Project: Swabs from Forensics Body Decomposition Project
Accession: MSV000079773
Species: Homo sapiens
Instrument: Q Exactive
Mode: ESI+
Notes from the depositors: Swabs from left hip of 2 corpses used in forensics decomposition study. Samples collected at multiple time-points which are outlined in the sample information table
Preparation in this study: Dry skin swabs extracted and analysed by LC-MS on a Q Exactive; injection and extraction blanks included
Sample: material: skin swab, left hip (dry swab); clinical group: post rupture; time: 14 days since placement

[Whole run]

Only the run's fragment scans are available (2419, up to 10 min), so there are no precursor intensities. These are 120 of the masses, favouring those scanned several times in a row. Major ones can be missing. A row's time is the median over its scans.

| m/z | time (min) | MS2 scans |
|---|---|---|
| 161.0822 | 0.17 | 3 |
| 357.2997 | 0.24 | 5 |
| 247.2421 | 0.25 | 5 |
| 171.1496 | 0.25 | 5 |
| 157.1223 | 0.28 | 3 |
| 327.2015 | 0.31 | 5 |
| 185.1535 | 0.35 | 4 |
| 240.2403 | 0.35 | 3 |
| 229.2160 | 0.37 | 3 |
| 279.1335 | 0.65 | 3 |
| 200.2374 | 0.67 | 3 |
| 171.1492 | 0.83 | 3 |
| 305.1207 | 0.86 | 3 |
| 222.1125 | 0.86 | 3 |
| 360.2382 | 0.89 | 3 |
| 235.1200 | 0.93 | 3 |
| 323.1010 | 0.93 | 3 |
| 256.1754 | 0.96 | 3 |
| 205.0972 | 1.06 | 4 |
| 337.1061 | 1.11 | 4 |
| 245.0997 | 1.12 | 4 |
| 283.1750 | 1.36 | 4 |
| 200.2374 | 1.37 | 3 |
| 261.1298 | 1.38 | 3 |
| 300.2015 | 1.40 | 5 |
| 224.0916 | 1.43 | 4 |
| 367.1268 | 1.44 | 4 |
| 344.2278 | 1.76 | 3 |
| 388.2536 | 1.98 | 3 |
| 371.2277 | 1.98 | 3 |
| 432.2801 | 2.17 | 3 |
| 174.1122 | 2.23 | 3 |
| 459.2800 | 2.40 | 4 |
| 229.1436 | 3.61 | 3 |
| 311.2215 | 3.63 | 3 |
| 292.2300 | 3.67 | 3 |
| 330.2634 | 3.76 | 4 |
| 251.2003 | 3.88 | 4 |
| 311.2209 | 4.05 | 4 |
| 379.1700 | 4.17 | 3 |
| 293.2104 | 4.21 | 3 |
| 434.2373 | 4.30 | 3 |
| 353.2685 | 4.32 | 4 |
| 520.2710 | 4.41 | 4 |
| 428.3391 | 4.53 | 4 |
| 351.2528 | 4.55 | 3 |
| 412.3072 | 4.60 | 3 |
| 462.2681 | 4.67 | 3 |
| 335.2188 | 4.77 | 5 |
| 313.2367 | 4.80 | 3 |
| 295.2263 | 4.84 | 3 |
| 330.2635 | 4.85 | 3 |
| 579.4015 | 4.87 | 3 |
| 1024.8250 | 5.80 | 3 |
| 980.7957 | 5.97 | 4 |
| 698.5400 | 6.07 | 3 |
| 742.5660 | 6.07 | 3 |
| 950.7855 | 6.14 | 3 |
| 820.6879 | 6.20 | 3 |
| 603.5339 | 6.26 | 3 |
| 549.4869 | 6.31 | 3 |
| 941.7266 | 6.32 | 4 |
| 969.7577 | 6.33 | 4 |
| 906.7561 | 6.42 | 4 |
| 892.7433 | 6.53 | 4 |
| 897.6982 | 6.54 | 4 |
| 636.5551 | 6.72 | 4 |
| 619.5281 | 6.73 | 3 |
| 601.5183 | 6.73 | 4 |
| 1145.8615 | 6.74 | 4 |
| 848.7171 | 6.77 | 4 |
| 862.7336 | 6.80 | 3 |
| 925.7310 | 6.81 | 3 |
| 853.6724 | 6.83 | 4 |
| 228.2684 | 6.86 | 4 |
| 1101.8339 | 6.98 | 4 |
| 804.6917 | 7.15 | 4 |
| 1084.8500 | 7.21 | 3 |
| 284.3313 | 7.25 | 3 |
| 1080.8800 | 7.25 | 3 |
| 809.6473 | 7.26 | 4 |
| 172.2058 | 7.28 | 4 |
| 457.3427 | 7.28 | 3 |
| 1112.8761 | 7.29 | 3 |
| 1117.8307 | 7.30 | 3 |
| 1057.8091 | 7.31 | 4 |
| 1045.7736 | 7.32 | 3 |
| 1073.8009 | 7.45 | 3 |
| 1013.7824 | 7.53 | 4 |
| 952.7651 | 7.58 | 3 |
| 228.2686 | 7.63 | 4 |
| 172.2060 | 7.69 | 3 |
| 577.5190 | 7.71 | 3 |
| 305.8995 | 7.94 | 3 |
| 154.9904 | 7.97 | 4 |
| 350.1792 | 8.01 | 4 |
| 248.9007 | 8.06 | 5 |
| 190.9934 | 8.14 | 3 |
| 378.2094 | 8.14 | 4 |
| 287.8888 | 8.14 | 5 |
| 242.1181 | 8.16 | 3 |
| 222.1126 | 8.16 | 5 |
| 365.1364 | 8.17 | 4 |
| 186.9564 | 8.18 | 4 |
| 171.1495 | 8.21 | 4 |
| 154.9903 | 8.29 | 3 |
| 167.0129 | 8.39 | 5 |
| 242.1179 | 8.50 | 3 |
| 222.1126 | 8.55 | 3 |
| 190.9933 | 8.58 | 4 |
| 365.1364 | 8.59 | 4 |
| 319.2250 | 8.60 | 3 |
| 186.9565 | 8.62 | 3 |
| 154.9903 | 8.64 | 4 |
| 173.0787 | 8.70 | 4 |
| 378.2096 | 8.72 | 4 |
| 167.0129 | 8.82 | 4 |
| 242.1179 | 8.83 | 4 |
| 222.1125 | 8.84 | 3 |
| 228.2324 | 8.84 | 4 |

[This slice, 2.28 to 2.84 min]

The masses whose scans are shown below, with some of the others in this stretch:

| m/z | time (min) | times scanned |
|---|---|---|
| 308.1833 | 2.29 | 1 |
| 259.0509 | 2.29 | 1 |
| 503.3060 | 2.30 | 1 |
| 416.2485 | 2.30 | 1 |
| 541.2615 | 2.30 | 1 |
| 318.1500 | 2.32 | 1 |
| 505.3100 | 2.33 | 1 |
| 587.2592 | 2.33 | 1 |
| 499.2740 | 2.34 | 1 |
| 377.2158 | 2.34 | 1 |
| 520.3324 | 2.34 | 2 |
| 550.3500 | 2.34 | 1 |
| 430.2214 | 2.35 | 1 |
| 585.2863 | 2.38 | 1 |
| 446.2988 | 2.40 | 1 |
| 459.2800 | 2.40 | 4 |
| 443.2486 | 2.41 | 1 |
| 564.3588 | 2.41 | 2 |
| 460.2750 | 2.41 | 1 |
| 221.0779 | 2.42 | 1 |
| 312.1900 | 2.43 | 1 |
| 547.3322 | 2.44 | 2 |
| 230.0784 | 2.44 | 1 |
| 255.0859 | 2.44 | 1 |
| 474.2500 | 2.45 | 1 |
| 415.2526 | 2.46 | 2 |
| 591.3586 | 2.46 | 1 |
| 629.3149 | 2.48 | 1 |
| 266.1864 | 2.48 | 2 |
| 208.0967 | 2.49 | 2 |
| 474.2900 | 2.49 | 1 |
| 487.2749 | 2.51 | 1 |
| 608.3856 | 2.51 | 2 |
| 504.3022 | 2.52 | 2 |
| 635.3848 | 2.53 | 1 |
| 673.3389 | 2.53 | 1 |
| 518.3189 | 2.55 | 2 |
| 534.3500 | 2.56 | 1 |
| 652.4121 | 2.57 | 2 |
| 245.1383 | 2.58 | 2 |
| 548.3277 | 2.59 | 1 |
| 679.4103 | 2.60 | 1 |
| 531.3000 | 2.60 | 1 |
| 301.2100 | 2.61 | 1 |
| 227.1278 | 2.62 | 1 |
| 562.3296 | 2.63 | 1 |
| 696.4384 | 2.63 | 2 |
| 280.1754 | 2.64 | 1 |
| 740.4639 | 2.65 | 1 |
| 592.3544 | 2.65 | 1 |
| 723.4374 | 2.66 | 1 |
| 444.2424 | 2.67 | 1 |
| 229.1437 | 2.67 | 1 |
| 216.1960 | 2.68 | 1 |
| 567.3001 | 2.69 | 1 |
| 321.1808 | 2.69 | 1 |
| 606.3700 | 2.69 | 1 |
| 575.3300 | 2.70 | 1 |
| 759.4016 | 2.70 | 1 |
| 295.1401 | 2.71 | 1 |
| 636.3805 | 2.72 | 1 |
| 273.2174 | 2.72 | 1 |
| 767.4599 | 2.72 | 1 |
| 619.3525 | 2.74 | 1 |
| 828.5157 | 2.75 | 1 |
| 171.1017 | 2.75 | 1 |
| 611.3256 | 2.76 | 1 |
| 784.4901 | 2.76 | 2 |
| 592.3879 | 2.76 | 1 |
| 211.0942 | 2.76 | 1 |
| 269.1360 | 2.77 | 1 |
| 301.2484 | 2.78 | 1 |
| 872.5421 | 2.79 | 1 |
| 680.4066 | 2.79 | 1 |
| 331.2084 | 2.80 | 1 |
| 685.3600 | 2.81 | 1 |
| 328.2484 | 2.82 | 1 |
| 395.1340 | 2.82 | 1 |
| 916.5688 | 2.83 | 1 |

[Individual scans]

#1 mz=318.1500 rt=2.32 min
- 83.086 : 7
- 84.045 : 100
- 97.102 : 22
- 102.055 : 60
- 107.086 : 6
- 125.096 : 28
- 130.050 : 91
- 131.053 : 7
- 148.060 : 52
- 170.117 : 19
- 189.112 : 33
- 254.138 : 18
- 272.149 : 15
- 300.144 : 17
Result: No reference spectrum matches. Candidate ion formulas, none certain: C18H21FNO3+, score 0.31. Low-mass fragments fit 130.050 C5H8NO3+, 107.086 C8H11+, 102.055 C4H8NO2+, 97.102 C7H13+, 84.045 C4H6NO+, 83.086 C6H11+.

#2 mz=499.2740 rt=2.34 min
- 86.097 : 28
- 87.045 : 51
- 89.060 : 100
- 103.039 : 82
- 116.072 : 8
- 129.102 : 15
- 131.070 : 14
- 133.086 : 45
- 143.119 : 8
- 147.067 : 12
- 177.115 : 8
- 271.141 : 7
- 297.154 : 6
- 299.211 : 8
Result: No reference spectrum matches. Formula: undetermined. Low-mass fragments fit 103.039 C4H7O3+, 89.060 C4H9O2+, 87.045 C4H7O2+, 86.097 C5H12N+.

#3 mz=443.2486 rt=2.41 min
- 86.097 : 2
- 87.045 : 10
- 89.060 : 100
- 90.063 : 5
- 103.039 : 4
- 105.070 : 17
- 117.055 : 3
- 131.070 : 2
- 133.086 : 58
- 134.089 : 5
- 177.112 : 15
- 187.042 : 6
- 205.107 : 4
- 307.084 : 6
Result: Likely formula C19H38O11 ([M+H]+, ion C19H39O11+).
Chance of each structure for C19H38O11 [M+H]+: O=C(O)CCOCCOCCOCCOCCOCCOCCOCCOCCO (17%); O=COCCOCCOCCOCCOCCOCCOCCOCCOCCO (in silico) (14%); COC(=O)COCCOCCOCCOCCOCCOCCOCCOCCO (3%); none of these (66%)
Peaks: 87.045 = C4H7O2+; 89.060 = C4H9O2+; 105.070 = C8H9+; 177.112 = C8H17O4+

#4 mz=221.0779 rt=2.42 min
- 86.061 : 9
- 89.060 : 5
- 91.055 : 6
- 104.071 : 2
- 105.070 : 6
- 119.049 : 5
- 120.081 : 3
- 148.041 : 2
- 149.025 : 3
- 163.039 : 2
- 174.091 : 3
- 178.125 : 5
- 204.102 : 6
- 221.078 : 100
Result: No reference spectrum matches. Formula: undetermined. Low-mass fragments fit 105.070 C8H9+, 104.071 C4H10NO2+, 91.055 C7H7+, 89.060 C4H9O2+, 86.061 C4H8NO+.

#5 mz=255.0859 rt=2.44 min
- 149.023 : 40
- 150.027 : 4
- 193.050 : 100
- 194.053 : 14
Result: Likely formula C12H14O6 ([M+H]+, ion C12H15O6+).
Chance of each structure for C12H14O6 [M+H]+: Bis(2-Hydroxyethyl) terephthalate, O=C(OCCO)c1ccc(C(=O)OCCO)cc1 (16%); 4-[2-(2-hydroxyethoxy)ethoxycarbonyl]benzoic acid, O=C(O)c1ccc(C(=O)OCCOCCO)cc1 (6%); bis(2-hydroxyethyl) benzene-1,2-dicarboxylate, O=C(OCCO)c1ccccc1C(=O)OCCO (4%); bis(1-hydroxyethyl) benzene-1,2-dicarboxylate, CC(O)OC(=O)c1ccccc1C(=O)OC(C)O (4%); none of these (70%)
Peaks: 149.023 = C8H5O3+; 193.050 = C10H9O4+ loss of C2H6O2

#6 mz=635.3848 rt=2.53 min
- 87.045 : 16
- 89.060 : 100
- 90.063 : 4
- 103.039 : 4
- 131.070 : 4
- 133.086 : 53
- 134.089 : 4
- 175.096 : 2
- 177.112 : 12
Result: [M+H]+ of C28H58O15, probably HO-PEG14-OH, OCCOCCOCCOCCOCCOCCOCCOCCOCCOCCOCCOCCOCCOCCO.
Chance of each structure for C28H58O15 [M+H]+: HO-PEG14-OH, OCCOCCOCCOCCOCCOCCOCCOCCOCCOCCOCCOCCOCCOCCO (83%); none of these (17%)
Peaks: 87.045 = C4H7O2+; 89.060 = C4H9O2+ (piece *CCOCCO); 177.112 = C8H17O4+ (piece *CCOCCOCCOCCO)

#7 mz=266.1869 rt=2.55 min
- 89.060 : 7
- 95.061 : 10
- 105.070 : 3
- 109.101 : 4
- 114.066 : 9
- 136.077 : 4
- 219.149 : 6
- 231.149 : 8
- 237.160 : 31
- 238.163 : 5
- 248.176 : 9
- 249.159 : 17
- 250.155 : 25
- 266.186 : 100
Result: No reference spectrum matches. Candidate ion formulas, none certain: C14H24N3O2+, score 0.78. If right, neutral C14H23N3O2, [M+H]+. Under C14H24N3O2+: assigned product ions: 250.155 C13H20N3O2+, 249.159 C14H21N2O2+, 248.176 C14H22N3O+, 237.160 C13H21N2O2+, 231.149 C14H19N2O+, 219.149 C13H19N2O+, 114.066 C4H8N3O+, 109.101 C8H13+, 105.070 C8H9+, 95.061 C5H7N2+. Precursor loses H2O to 248.176.

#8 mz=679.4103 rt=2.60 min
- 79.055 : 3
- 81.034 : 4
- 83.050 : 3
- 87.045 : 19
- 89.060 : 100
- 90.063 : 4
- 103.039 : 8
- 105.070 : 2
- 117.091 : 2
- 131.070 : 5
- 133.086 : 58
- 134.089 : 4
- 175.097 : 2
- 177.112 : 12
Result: [M+H]+ of C30H62O16, probably HO-PEG15-OH, OCCOCCOCCOCCOCCOCCOCCOCCOCCOCCOCCOCCOCCOCCOCCO.
Chance of each structure for C30H62O16 [M+H]+: HO-PEG15-OH, OCCOCCOCCOCCOCCOCCOCCOCCOCCOCCOCCOCCOCCOCCOCCO (85%); none of these (15%)
Peaks: 81.034 = C5H5O+; 87.045 = C4H7O2+; 89.060 = C4H9O2+ (piece *CCOCCO); 103.039 = C4H7O3+; 131.070 = C6H11O3+; 177.112 = C8H17O4+ (piece *CCOCCOCCOCCO)

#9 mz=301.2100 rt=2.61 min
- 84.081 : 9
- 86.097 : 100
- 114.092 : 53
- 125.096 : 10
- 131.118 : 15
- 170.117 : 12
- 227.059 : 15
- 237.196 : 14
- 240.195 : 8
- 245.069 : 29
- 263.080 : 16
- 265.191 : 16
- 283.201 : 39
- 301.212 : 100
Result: Ion formula probably C15H29N2O4+.
Peaks: 84.081 = C5H10N+; 86.097 = C5H12N+; 114.092 = C6H12NO+; 125.096 = C8H13O+; 131.118 = C6H15N2O+; 170.117 = C9H16NO2+; 237.196 = C14H25N2O+ loss of CH2O2 + H2O; 240.195 = C14H26NO2+ loss of CH3NO2; 265.191 = C15H25N2O2+ loss of 2 H2O; 283.201 = C15H27N2O3+ loss of H2O; 301.212 = C15H29N2O4+ precursor

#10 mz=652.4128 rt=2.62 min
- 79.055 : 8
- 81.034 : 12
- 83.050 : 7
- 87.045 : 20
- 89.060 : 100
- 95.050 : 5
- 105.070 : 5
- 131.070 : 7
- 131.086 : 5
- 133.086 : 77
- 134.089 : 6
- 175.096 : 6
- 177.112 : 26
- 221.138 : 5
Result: Appears at about the same time as scan 6, and the two masses fit one molecule, C28H58O15, as [M+H]+ there and [M+NH4]+ here. [M+NH4]+ of C28H58O15, probably HO-PEG14-OH, OCCOCCOCCOCCOCCOCCOCCOCCOCCOCCOCCOCCOCCOCCO. Class: Organooxygen compounds.
Chance of each structure for C28H58O15 [M+NH4]+: HO-PEG14-OH, OCCOCCOCCOCCOCCOCCOCCOCCOCCOCCOCCOCCOCCOCCO (81%); none of these (19%)
Peaks: 79.055 = C6H7+; 81.034 = C5H5O+; 83.050 = C5H7O+; 87.045 = C4H7O2+; 89.060 = C4H9O2+ (piece *CCOCCO); 95.050 = C6H7O+; 105.070 = C8H9+; 131.070 = C6H11O3+; 131.086 = C10H11+; 175.096 = C8H15O4+; 177.112 = C8H17O4+ (piece *CCOCCOCCOCCO); 221.138 = C10H21O5+ (piece *CCOCCOCCOCCOCCO)

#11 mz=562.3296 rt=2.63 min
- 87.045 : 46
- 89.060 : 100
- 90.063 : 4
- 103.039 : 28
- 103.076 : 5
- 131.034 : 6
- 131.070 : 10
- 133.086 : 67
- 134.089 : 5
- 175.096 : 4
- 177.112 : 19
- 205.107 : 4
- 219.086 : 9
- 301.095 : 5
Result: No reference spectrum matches. Formula: undetermined. Low-mass fragments fit 103.076 C5H11O2+, 103.039 C4H7O3+, 89.060 C4H9O2+, 87.045 C4H7O2+.

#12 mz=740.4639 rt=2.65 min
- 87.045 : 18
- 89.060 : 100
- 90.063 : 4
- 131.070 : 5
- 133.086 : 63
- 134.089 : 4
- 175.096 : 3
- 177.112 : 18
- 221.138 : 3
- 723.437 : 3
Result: [M+NH4]+ of C32H66O17, probably HO-PEG16-OH, OCCOCCOCCOCCOCCOCCOCCOCCOCCOCCOCCOCCOCCOCCOCCOCCO.
Chance of each structure for C32H66O17 [M+NH4]+: HO-PEG16-OH, OCCOCCOCCOCCOCCOCCOCCOCCOCCOCCOCCOCCOCCOCCOCCOCCO (83%); none of these (17%)
Peaks: 87.045 = C4H7O2+; 89.060 = C4H9O2+ (piece *CCOCCO); 131.070 = C6H11O3+; 177.112 = C8H17O4+ (piece *CCOCCOCCOCCO)

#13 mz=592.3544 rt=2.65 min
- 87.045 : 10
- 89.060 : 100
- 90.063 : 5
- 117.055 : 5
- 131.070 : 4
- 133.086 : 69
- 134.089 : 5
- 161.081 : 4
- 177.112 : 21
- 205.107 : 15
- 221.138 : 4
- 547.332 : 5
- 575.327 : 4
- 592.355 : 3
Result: Likely formula C25H50O14 ([M+NH4]+, ion C25H54NO14+).
Chance of each structure for C25H50O14 [M+NH4]+: O=C(O)CCOCCOCCOCCOCCOCCOCCOCCOCCOCCOCCOCCO (13%); O=COCCOCCOCCOCCOCCOCCOCCOCCOCCOCCOCCOCCO (in silico) (12%); COC(=O)COCCOCCOCCOCCOCCOCCOCCOCCOCCOCCOCCO (9%); none of these (66%)
Peaks: 87.045 = C4H7O2+; 89.060 = C4H9O2+; 117.055 = C5H9O3+; 177.112 = C8H17O4+; 205.107 = C9H17O5+; 221.138 = C10H21O5+; 547.332 = C24H51O13+ loss of CH3NO; 592.355 = C25H54NO14+ precursor

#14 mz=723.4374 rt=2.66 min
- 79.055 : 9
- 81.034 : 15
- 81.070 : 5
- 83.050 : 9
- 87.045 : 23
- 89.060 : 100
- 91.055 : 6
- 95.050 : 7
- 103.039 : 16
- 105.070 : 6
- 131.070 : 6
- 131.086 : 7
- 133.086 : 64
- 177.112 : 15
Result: Comes out with scan 12, and together they fit one molecule, C32H66O17, as [M+NH4]+ there and [M+H]+ here. [M+H]+ of C32H66O17, probably HO-PEG16-OH, OCCOCCOCCOCCOCCOCCOCCOCCOCCOCCOCCOCCOCCOCCOCCOCCO. A better scan would help confirm this.
Chance of each structure for C32H66O17 [M+H]+: HO-PEG16-OH, OCCOCCOCCOCCOCCOCCOCCOCCOCCOCCOCCOCCOCCOCCOCCOCCO (85%); none of these (15%)
Peaks: 79.055 = C6H7+; 81.034 = C5H5O+; 81.070 = C6H9+; 83.050 = C5H7O+; 87.045 = C4H7O2+; 89.060 = C4H9O2+ (piece *CCOCCO); 91.055 = C7H7+; 95.050 = C6H7O+; 103.039 = C4H7O3+; 105.070 = C8H9+; 131.070 = C6H11O3+; 131.086 = C10H11+; 177.112 = C8H17O4+ (piece *CCOCCOCCOCCO)

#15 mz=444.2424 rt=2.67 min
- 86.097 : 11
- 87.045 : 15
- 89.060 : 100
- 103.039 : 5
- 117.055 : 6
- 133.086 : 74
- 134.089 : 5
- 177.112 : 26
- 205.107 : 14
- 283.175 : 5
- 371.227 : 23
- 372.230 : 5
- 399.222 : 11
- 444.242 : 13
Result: Ion formula probably C18H38NO11+.
Chance of each structure for C18H34O11 [M+NH4]+: O=C(O)CCOCCOCCOCCOCCOCCOCCOCCC(=O)O (24%); O=CC(=O)OCCOCCOCCOCCOCCOCCOCCOCCO (in silico) (4%); none of these (72%)
Peaks: 87.045 = C4H7O2+; 89.060 = C4H9O2+; 103.039 = C4H7O3+; 117.055 = C5H9O3+; 177.112 = C8H17O4+; 205.107 = C9H17O5+; 283.175 = C12H27O7+; 371.227 = C16H35O9+ loss of C2H3NO2; 399.222 = C17H35O10+ loss of CH3NO; 444.242 = C18H38NO11+ precursor

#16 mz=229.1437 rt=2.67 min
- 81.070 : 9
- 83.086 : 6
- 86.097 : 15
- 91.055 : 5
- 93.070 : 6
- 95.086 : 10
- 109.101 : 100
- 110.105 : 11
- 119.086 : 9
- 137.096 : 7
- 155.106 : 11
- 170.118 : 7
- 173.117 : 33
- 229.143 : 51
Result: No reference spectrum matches. Formula: undetermined. Low-mass fragments fit 109.101 C8H13+, 95.086 C7H11+, 93.070 C7H9+, 86.097 C5H12N+, 83.086 C6H11+, 81.070 C6H9+.

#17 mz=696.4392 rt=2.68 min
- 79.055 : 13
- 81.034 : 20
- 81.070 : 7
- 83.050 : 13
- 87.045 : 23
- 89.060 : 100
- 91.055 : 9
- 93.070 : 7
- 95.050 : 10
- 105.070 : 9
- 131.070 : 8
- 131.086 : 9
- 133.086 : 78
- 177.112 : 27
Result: Appears at about the same time as scan 8, and together they fit one molecule, C30H62O16, as [M+H]+ there and [M+NH4]+ here. Tentatively HO-PEG15-OH, OCCOCCOCCOCCOCCOCCOCCOCCOCCOCCOCCOCCOCCOCCOCCO (C30H62O16, [M+NH4]+).
Chance of each structure for C30H62O16 [M+NH4]+: HO-PEG15-OH, OCCOCCOCCOCCOCCOCCOCCOCCOCCOCCOCCOCCOCCOCCOCCO (57%); none of these (43%)
Peaks: 79.055 = C6H7+; 81.034 = C5H5O+; 81.070 = C6H9+; 83.050 = C5H7O+; 87.045 = C4H7O2+; 89.060 = C4H9O2+; 91.055 = C7H7+; 93.070 = C7H9+; 95.050 = C6H7O+; 105.070 = C8H9+; 131.070 = C6H11O3+; 131.086 = C10H11+; 177.112 = C8H17O4+

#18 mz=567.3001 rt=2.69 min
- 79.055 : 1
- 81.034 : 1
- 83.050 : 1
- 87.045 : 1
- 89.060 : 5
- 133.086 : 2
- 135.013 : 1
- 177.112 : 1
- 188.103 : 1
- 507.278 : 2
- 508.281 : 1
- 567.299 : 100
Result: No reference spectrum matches. Formula: undetermined. Low-mass fragments fit 89.060 C4H9O2+, 87.045 C4H7O2+, 83.050 C5H7O+, 81.034 C5H5O+, 79.055 C6H7+.

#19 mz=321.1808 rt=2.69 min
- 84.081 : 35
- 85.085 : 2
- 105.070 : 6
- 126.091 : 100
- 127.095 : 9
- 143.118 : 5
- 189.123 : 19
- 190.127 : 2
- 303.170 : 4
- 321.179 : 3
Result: Likely formula C17H24N2O4 ([M+H]+, ion C17H25N2O4+).
Chance of each structure for C17H24N2O4 [M+H]+: CC(=O)NCCCCC(NC(=O)CCc1ccccc1)C(=O)O (in silico) (11%); CC(=O)NC(CCCCNC(=O)CCc1ccccc1)C(=O)O (in silico) (4%); none of these (85%)
Peaks: 84.081 = C5H10N+; 105.070 = C8H9+; 126.091 = C7H12NO+; 143.118 = C7H15N2O+; 189.123 = C8H17N2O3+; 321.179 = C17H25N2O4+ precursor

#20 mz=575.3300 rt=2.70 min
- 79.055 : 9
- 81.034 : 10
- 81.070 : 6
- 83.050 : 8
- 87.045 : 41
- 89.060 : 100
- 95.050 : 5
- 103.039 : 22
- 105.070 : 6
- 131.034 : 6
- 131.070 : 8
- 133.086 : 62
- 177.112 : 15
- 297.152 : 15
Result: Comes out with scan 13, and together they fit one molecule, C25H50O14, as [M+NH4]+ there and [M+H]+ here. So this ion is probably C25H51O14+.
Peaks: 79.055 = C6H7+; 81.034 = C5H5O+; 81.070 = C6H9+; 83.050 = C5H7O+; 87.045 = C4H7O2+; 89.060 = C4H9O2+; 95.050 = C6H7O+; 103.039 = C4H7O3+; 105.070 = C8H9+; 131.034 = C5H7O4+; 131.070 = C6H11O3+; 177.112 = C8H17O4+

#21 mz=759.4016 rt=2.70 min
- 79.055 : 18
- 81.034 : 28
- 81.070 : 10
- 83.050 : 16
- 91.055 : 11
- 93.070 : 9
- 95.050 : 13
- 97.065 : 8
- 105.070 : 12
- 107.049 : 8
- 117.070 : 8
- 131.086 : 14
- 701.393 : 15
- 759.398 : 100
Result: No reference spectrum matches. Candidate ion formulas, none certain: C35H59N4O14+, score 0.09. Low-mass fragments fit 131.086 C10H11+, 117.070 C9H9+, 107.049 C7H7O+, 105.070 C8H9+, 97.065 C6H9O+, 95.050 C6H7O+, 93.070 C7H9+, 91.055 C7H7+, 83.050 C5H7O+, 81.070 C6H9+, 81.034 C5H5O+, 79.055 C6H7+.

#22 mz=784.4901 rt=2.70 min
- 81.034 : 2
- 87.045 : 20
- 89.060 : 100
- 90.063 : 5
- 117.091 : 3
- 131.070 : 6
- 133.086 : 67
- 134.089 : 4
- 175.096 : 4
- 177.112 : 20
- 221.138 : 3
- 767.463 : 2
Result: [M+NH4]+ of C34H70O18, probably HO-PEG17-OH, OCCOCCOCCOCCOCCOCCOCCOCCOCCOCCOCCOCCOCCOCCOCCOCCOCCO. Class: Organooxygen compounds.
Chance of each structure for C34H70O18 [M+NH4]+: HO-PEG17-OH, OCCOCCOCCOCCOCCOCCOCCOCCOCCOCCOCCOCCOCCOCCOCCOCCOCCO (87%); none of these (13%)
Peaks: 87.045 = C4H7O2+; 89.060 = C4H9O2+ (piece *CCOCCO); 131.070 = C6H11O3+; 175.096 = C8H15O4+; 177.112 = C8H17O4+ (piece *CCOCCOCCOCCO)

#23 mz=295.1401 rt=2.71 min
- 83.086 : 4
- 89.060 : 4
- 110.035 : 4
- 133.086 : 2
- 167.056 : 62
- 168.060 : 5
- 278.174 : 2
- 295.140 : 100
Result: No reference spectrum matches. Candidate ion formulas, none certain: C13H19N4O4+, score 0.84. If right, neutral C13H18N4O4, [M+H]+. Under C13H19N4O4+: fragments: 167.056 C6H7N4O2+, 110.035 C4H4N3O+, 89.060 C4H9O2+, 83.086 C6H11+.

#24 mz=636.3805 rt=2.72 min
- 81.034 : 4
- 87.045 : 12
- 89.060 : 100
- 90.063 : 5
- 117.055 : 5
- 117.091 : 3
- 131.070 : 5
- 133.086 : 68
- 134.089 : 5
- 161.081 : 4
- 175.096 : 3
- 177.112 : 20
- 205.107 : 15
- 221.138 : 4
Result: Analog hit: HO-PEG13-OH | OCCOCCOCCOCCOCCOCCOCCOCCOCCOCCOCCOCCOCCO | [M+NH4]+ | delta +27.9949 | +CO. Formula C27H54O15, [M+NH4]+. The scaffold is a hypothesis.
Peaks: 87.045 = C4H7O2+; 89.060 = C4H9O2+; 117.055 = C5H9O3+; 117.091 = C6H13O2+; 161.081 = C7H13O4+; 177.112 = C8H17O4+; 205.107 = C9H17O5+; 221.138 = C10H21O5+

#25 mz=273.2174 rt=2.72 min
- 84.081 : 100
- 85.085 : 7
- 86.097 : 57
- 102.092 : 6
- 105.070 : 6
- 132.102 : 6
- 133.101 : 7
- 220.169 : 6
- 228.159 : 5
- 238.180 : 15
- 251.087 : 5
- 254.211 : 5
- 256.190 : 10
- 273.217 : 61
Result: Ion formula C14H29N2O3+; adduct and structure open.
Peaks: 84.081 = C5H10N+; 86.097 = C5H12N+; 102.092 = C5H12NO+; 105.070 = C8H9+; 132.102 = C6H14NO2+; 220.169 = C14H22NO+ loss of 2 H2O + NH3; 228.159 = C12H22NO3+ loss of C2H7N; 238.180 = C14H24NO2+ loss of H2O + NH3; 256.190 = C14H26NO3+ loss of NH3; 273.217 = C14H29N2O3+ precursor

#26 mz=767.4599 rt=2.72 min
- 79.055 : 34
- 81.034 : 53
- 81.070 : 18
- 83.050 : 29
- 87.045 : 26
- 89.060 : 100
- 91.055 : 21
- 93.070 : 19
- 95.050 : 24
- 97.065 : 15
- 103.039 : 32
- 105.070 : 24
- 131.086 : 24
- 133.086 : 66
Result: Ion formula probably C34H71O18+. Another ion of the same compound would help confirm this.
Peaks: 79.055 = C6H7+; 81.034 = C5H5O+; 81.070 = C6H9+; 83.050 = C5H7O+; 87.045 = C4H7O2+; 89.060 = C4H9O2+; 91.055 = C7H7+; 93.070 = C7H9+; 95.050 = C6H7O+; 97.065 = C6H9O+; 103.039 = C4H7O3+; 105.070 = C8H9+; 131.086 = C10H11+

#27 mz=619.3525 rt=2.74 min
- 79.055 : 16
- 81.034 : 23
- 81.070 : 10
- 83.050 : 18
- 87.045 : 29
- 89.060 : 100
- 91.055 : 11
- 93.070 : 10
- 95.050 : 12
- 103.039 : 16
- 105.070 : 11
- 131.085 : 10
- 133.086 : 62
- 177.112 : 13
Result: Comes out with scan 24, and together they fit one molecule, C27H54O15, as [M+NH4]+ there and [M+H]+ here. The ion is then C27H55O15+.
Chance of each structure for C27H54O15 [M+H]+: COC(=O)COCCOCCOCCOCCOCCOCCOCCOCCOCCOCCOCCOCCO (12%); none of these (88%)
Peaks: 79.055 = C6H7+; 81.034 = C5H5O+; 81.070 = C6H9+; 83.050 = C5H7O+; 87.045 = C4H7O2+; 89.060 = C4H9O2+; 91.055 = C7H7+; 93.070 = C7H9+; 95.050 = C6H7O+; 103.039 = C4H7O3+; 105.070 = C8H9+; 131.085 = C10H11+; 177.112 = C8H17O4+

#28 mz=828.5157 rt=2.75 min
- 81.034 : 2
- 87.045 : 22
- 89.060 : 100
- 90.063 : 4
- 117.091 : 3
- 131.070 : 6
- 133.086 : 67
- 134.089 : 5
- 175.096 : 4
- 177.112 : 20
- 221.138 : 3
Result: [M+NH4]+ of C36H74O19, probably OCCOCCOCCOCCOCCOCCOCCOCCOCCOCCOCCOCCOCCOCCOCCOCCOCCOCCO.
Chance of each structure for C36H74O19 [M+NH4]+: OCCOCCOCCOCCOCCOCCOCCOCCOCCOCCOCCOCCOCCOCCOCCOCCOCCOCCO (70%); none of these (30%)
Peaks: 87.045 = C4H7O2+; 89.060 = C4H9O2+ (piece *CCOCCO); 131.070 = C6H11O3+; 175.096 = C8H15O4+; 177.112 = C8H17O4+ (piece *CCOCCOCCOCCO)

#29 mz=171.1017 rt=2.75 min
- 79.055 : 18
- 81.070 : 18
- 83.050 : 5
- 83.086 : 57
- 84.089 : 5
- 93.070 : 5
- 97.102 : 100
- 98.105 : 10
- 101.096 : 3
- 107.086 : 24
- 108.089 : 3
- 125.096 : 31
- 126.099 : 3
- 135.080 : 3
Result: Ion formula C9H15O3+; adduct and structure open.
Peaks: 79.055 = C6H7+ loss of C3H8O3; 81.070 = C6H9+ loss of C3H6O3; 83.050 = C5H7O+ loss of C4H8O2; 83.086 = C6H11+ loss of C3H4O3; 93.070 = C7H9+ loss of C2H6O3; 97.102 = C7H13+ loss of C2H2O3; 107.086 = C8H11+ loss of CH2O2 + H2O; 125.096 = C8H13O+ loss of CH2O2

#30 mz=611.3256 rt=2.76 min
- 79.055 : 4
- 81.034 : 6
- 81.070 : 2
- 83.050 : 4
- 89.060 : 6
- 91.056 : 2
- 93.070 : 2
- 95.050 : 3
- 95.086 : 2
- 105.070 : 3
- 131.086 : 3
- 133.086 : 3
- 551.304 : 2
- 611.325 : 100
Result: Likely formula C26H52O14 ([M+Na]+, ion C26H52NaO14+). Another ion of the same compound would help confirm this.
Peaks: 79.055 = C6H7+; 81.034 = C5H5O+; 81.070 = C6H9+; 83.050 = C5H7O+; 89.060 = C4H9O2+; 93.070 = C7H9+; 95.050 = C6H7O+; 95.086 = C7H11+; 105.070 = C8H9+; 131.086 = C10H11+; 551.304 = C24H48NaO12+ loss of C2H4O2; 611.325 = C26H52NaO14+ precursor

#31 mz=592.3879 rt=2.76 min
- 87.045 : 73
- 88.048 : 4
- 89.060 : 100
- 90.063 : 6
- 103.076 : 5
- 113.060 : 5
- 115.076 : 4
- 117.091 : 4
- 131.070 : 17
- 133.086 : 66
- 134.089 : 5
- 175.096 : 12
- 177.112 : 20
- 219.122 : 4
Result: [M+NH4]+ of C26H54O13; a weak lead is OCCOCCOCCOCCOCCOCCCCOCCOCCOCCOCCOCCOCCO or something close to it.
Peaks: 87.045 = C4H7O2+; 89.060 = C4H9O2+; 103.076 = C5H11O2+; 113.060 = C6H9O2+; 115.076 = C6H11O2+; 131.070 = C6H11O3+; 175.096 = C8H15O4+; 177.112 = C8H17O4+; 219.122 = C10H19O5+

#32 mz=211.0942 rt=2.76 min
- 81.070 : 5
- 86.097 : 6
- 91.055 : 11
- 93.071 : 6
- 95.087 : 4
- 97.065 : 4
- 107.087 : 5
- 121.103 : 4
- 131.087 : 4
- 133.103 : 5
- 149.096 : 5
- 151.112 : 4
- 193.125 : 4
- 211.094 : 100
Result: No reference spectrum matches. Formula: undetermined. Low-mass fragments fit 97.065 C6H9O+, 81.070 C6H9+.

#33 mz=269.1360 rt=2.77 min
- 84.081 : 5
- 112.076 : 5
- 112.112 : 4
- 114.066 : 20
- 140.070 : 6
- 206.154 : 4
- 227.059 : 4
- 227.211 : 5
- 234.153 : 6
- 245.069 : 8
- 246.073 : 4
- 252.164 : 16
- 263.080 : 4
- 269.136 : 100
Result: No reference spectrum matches. Formula: undetermined. Low-mass fragments fit 114.066 C4H8N3O+, 112.112 C7H14N+, 112.076 C6H10NO+, 84.081 C5H10N+.

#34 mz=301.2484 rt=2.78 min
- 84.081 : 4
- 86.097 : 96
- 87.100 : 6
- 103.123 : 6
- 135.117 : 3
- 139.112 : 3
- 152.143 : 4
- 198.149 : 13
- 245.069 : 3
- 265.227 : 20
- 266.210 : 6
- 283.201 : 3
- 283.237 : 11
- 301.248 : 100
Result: Likely formula C16H32N2O3 ([M+H]+, ion C16H33N2O3+).
Chance of each structure for C16H32N2O3 [M+H]+: NCCCCCNC(=O)CCCCCCCCCC(=O)O (in silico) (15%); none of these (85%)
Peaks: 84.081 = C5H10N+; 86.097 = C5H12N+; 103.123 = C5H15N2+; 152.143 = C10H18N+; 198.149 = C11H20NO2+; 265.227 = C16H29N2O+ loss of 2 H2O; 301.248 = C16H33N2O3+ precursor

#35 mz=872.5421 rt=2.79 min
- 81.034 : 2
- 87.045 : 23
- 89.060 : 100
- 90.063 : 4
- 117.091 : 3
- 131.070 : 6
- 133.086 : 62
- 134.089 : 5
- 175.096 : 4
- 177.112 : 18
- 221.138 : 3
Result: [M+NH4]+ of C38H78O20, probably OCCOCCOCCOCCOCCOCCOCCOCCOCCOCCOCCOCCOCCOCCOCCOCCOCCOCCOCCO.
Chance of each structure for C38H78O20 [M+NH4]+: OCCOCCOCCOCCOCCOCCOCCOCCOCCOCCOCCOCCOCCOCCOCCOCCOCCOCCOCCO (73%); none of these (27%)
Peaks: 87.045 = C4H7O2+; 89.060 = C4H9O2+ (piece *CCOCCO); 131.070 = C6H11O3+; 175.096 = C8H15O4+; 177.112 = C8H17O4+ (piece *CCOCCOCCOCCO)

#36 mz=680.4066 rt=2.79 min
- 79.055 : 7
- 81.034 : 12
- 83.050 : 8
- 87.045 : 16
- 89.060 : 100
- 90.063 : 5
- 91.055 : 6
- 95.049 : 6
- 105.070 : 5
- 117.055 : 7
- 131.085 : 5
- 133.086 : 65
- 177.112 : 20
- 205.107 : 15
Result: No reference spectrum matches. Candidate ion formulas, none certain: C29H62NO16+, score 0.17. Low-mass fragments fit 131.085 C10H11+, 117.055 C5H9O3+, 95.049 C6H7O+, 91.055 C7H7+, 89.060 C4H9O2+, 87.045 C4H7O2+, 83.050 C5H7O+, 81.034 C5H5O+, 79.055 C6H7+.

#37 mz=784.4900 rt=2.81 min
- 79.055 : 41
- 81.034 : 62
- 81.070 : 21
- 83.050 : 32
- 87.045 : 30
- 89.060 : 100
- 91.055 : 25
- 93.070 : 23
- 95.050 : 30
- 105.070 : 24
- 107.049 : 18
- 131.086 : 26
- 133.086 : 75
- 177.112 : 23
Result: [M+NH4]+ of C34H70O18; a weak lead is HO-PEG17-OH, OCCOCCOCCOCCOCCOCCOCCOCCOCCOCCOCCOCCOCCOCCOCCOCCOCCO or something close to it.
Chance of each structure for C34H70O18 [M+NH4]+: HO-PEG17-OH, OCCOCCOCCOCCOCCOCCOCCOCCOCCOCCOCCOCCOCCOCCOCCOCCOCCO (36%); none of these (64%)
Peaks: 79.055 = C6H7+; 81.034 = C5H5O+; 81.070 = C6H9+; 83.050 = C5H7O+; 87.045 = C4H7O2+; 89.060 = C4H9O2+; 91.055 = C7H7+; 93.070 = C7H9+; 95.050 = C6H7O+; 105.070 = C8H9+; 107.049 = C7H7O+; 131.086 = C10H11+; 177.112 = C8H17O4+

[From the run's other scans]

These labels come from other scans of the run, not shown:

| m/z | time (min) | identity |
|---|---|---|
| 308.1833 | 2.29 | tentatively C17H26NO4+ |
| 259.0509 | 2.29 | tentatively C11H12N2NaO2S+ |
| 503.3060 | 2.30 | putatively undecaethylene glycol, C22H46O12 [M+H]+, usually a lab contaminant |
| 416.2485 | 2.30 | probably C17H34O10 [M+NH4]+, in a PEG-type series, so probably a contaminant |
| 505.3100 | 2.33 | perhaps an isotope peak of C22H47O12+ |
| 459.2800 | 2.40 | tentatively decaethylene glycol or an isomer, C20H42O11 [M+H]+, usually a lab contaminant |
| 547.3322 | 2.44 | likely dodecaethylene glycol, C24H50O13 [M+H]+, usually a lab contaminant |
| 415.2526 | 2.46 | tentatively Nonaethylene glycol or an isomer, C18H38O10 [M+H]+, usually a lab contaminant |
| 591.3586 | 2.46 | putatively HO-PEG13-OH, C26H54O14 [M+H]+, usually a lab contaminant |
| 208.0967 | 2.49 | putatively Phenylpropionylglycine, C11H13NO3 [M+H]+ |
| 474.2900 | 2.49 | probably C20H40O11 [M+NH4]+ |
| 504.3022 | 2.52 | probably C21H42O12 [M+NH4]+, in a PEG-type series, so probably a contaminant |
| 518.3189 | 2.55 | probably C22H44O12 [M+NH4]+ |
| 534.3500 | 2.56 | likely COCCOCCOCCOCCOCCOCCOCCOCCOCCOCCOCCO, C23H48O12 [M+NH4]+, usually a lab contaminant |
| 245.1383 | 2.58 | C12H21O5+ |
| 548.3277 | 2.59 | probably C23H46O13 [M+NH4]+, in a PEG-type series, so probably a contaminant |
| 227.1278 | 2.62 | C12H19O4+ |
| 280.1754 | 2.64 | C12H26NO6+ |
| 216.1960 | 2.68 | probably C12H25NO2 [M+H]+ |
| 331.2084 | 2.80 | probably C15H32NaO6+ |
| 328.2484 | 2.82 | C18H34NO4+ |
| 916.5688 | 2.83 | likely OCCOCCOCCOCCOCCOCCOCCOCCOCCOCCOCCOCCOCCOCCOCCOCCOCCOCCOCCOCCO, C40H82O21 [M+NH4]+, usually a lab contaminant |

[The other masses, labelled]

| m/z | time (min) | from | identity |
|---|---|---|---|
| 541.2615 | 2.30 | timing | probably [M+K]+ of the molecule that gives 503.3060 (putatively undecaethylene glycol), usually a lab contaminant |
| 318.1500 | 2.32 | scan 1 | unknown |
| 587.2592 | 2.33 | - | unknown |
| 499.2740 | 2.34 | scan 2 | unknown |
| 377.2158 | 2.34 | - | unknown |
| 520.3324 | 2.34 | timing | probably [M+NH4]+ of the molecule that gives 503.3060 (putatively undecaethylene glycol), usually a lab contaminant |
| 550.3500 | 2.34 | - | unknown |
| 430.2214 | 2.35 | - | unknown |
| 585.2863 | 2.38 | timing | probably [M+K]+ of the molecule that gives 547.3322 (likely dodecaethylene glycol), usually a lab contaminant |
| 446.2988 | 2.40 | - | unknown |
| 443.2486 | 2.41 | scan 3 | probably C19H38O11 [M+H]+, in a PEG-type series, so probably a contaminant |
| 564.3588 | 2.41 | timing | probably [M+NH4]+ of the molecule that gives 547.3322 (likely dodecaethylene glycol), usually a lab contaminant |
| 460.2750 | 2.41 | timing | probably [M+NH4]+ of the molecule that gives 443.2486 (C19H38O11), in a PEG-type series, so probably a contaminant |
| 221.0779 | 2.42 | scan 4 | unknown |
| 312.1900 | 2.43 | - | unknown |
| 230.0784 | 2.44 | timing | probably [M+Na]+ of the molecule that gives 208.0967 (putatively Phenylpropionylglycine) |
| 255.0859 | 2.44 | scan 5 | probably C12H14O6 [M+H]+ |
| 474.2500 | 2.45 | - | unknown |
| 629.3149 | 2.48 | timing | probably [M+K]+ of the molecule that gives 591.3586 (putatively HO-PEG13-OH), usually a lab contaminant |
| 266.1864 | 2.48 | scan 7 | unknown |
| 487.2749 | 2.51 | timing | probably [M+H]+ of the molecule that gives 504.3022 (C21H42O12), in a PEG-type series, so probably a contaminant |
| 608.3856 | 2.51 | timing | probably [M+NH4]+ of the molecule that gives 591.3586 (putatively HO-PEG13-OH), usually a lab contaminant |
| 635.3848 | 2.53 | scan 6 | likely HO-PEG14-OH, C28H58O15 [M+H]+, usually a lab contaminant |
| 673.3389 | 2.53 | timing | probably [M+K]+ of the molecule that gives 635.3848 (likely HO-PEG14-OH), usually a lab contaminant |
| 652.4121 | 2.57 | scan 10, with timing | probably [M+NH4]+ of the molecule that gives 635.3848 (likely HO-PEG14-OH), usually a lab contaminant |
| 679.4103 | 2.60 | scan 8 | likely HO-PEG15-OH, C30H62O16 [M+H]+, usually a lab contaminant |
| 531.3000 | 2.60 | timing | probably [M+H]+ of the molecule that gives 548.3277 (C23H46O13), in a PEG-type series, so probably a contaminant |
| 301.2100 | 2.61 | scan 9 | tentatively C15H29N2O4+ |
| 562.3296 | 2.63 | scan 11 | unknown |
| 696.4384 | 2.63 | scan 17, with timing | probably [M+NH4]+ of the molecule that gives 679.4103 (likely HO-PEG15-OH), usually a lab contaminant |
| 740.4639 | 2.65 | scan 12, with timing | probably [M+NH4]+ of the molecule that gives 723.4374 (likely HO-PEG16-OH), usually a lab contaminant |
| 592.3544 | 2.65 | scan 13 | probably C25H50O14 [M+NH4]+, in a PEG-type series, so probably a contaminant |
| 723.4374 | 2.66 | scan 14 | likely HO-PEG16-OH, C32H66O17 [M+H]+, usually a lab contaminant |
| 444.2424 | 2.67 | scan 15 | tentatively C18H38NO11+ |
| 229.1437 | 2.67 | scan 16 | unknown |
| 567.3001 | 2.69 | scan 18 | unknown |
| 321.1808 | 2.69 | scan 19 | probably C17H24N2O4 [M+H]+ |
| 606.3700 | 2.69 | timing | probably [M+NH4]+ of the molecule that gives 611.3256 (C26H52O14) |
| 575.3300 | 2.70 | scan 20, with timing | probably [M+H]+ of the molecule that gives 592.3544 (C25H50O14), in a PEG-type series, so probably a contaminant |
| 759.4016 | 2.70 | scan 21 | unknown |
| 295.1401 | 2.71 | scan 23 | unknown |
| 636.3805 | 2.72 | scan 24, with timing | probably [M+NH4]+ of the molecule that gives 619.3525 (C27H54O15) |
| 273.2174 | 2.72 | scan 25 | C14H29N2O3+ |
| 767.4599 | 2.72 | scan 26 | tentatively C34H71O18+ |
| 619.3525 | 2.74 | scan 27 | probably C27H54O15 [M+H]+ |
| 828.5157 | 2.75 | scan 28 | likely OCCOCCOCCOCCOCCOCCOCCOCCOCCOCCOCCOCCOCCOCCOCCOCCOCCOCCO, C36H74O19 [M+NH4]+, usually a lab contaminant |
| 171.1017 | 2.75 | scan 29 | C9H15O3+ |
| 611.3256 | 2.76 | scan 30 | probably C26H52O14 [M+Na]+ |
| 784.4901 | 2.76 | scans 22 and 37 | likely HO-PEG17-OH, C34H70O18 [M+NH4]+, usually a lab contaminant |
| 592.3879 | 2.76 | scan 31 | tentatively OCCOCCOCCOCCOCCOCCCCOCCOCCOCCOCCOCCOCCO or an isomer, C26H54O13 [M+NH4]+, usually a lab contaminant |
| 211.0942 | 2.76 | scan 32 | unknown |
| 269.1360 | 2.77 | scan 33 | unknown |
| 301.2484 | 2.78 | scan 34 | probably C16H32N2O3 [M+H]+ |
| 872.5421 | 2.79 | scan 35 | likely OCCOCCOCCOCCOCCOCCOCCOCCOCCOCCOCCOCCOCCOCCOCCOCCOCCOCCOCCO, C38H78O20 [M+NH4]+, usually a lab contaminant |
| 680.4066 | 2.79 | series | probably an ethoxylated polymer, in a series with steps of C2H4O |
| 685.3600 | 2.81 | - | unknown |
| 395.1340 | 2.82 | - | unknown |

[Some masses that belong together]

- At 2.30 min, 3 masses probably come from one molecule, putatively undecaethylene glycol (C22H46O12), usually a lab contaminant: 503.3060 [M+H]+, 520.3324 [M+NH4]+ and 541.2615 [M+K]+.
- At 2.41 min, 2 masses probably come from one molecule, C19H38O11, in a PEG-type series, so probably a contaminant: 443.2486 [M+H]+ and 460.2750 [M+NH4]+.
- At 2.44 min, 3 masses probably come from one molecule, likely dodecaethylene glycol (C24H50O13), usually a lab contaminant: 547.3322 [M+H]+, 564.3588 [M+NH4]+ and 585.2863 [M+K]+.
- At 2.46 min, 3 masses probably come from one molecule, putatively HO-PEG13-OH (C26H54O14), usually a lab contaminant: 591.3586 [M+H]+, 608.3856 [M+NH4]+ and 629.3149 [M+K]+.
- At 2.49 min, 2 masses probably come from one molecule, putatively Phenylpropionylglycine (C11H13NO3): 208.0967 [M+H]+ and 230.0784 [M+Na]+.
- At 2.52 min, 2 masses probably come from one molecule, C21H42O12, in a PEG-type series, so probably a contaminant: 504.3022 [M+NH4]+ and 487.2749 [M+H]+.
- At 2.53 min, 3 masses probably come from one molecule, likely HO-PEG14-OH (C28H58O15), usually a lab contaminant: 635.3848 [M+H]+, 652.4121 [M+NH4]+ and 673.3389 [M+K]+.
- At 2.59 min, 2 masses probably come from one molecule, C23H46O13, in a PEG-type series, so probably a contaminant: 548.3277 [M+NH4]+ and 531.3000 [M+H]+.
- At 2.60 min, 2 masses probably come from one molecule, likely HO-PEG15-OH (C30H62O16), usually a lab contaminant: 679.4103 [M+H]+ and 696.4384 [M+NH4]+.
- At 2.65 min, 2 masses probably come from one molecule, C25H50O14, in a PEG-type series, so probably a contaminant: 592.3544 [M+NH4]+ and 575.3300 [M+H]+.
- At 2.66 min, 2 masses probably come from one molecule, likely HO-PEG16-OH (C32H66O17), usually a lab contaminant: 723.4374 [M+H]+ and 740.4639 [M+NH4]+.
- At 2.74 min, 2 masses probably come from one molecule, C27H54O15: 619.3525 [M+H]+ and 636.3805 [M+NH4]+.
- At 2.76 min, 2 masses probably come from one molecule, C26H52O14: 611.3256 [M+Na]+ and 606.3700 [M+NH4]+.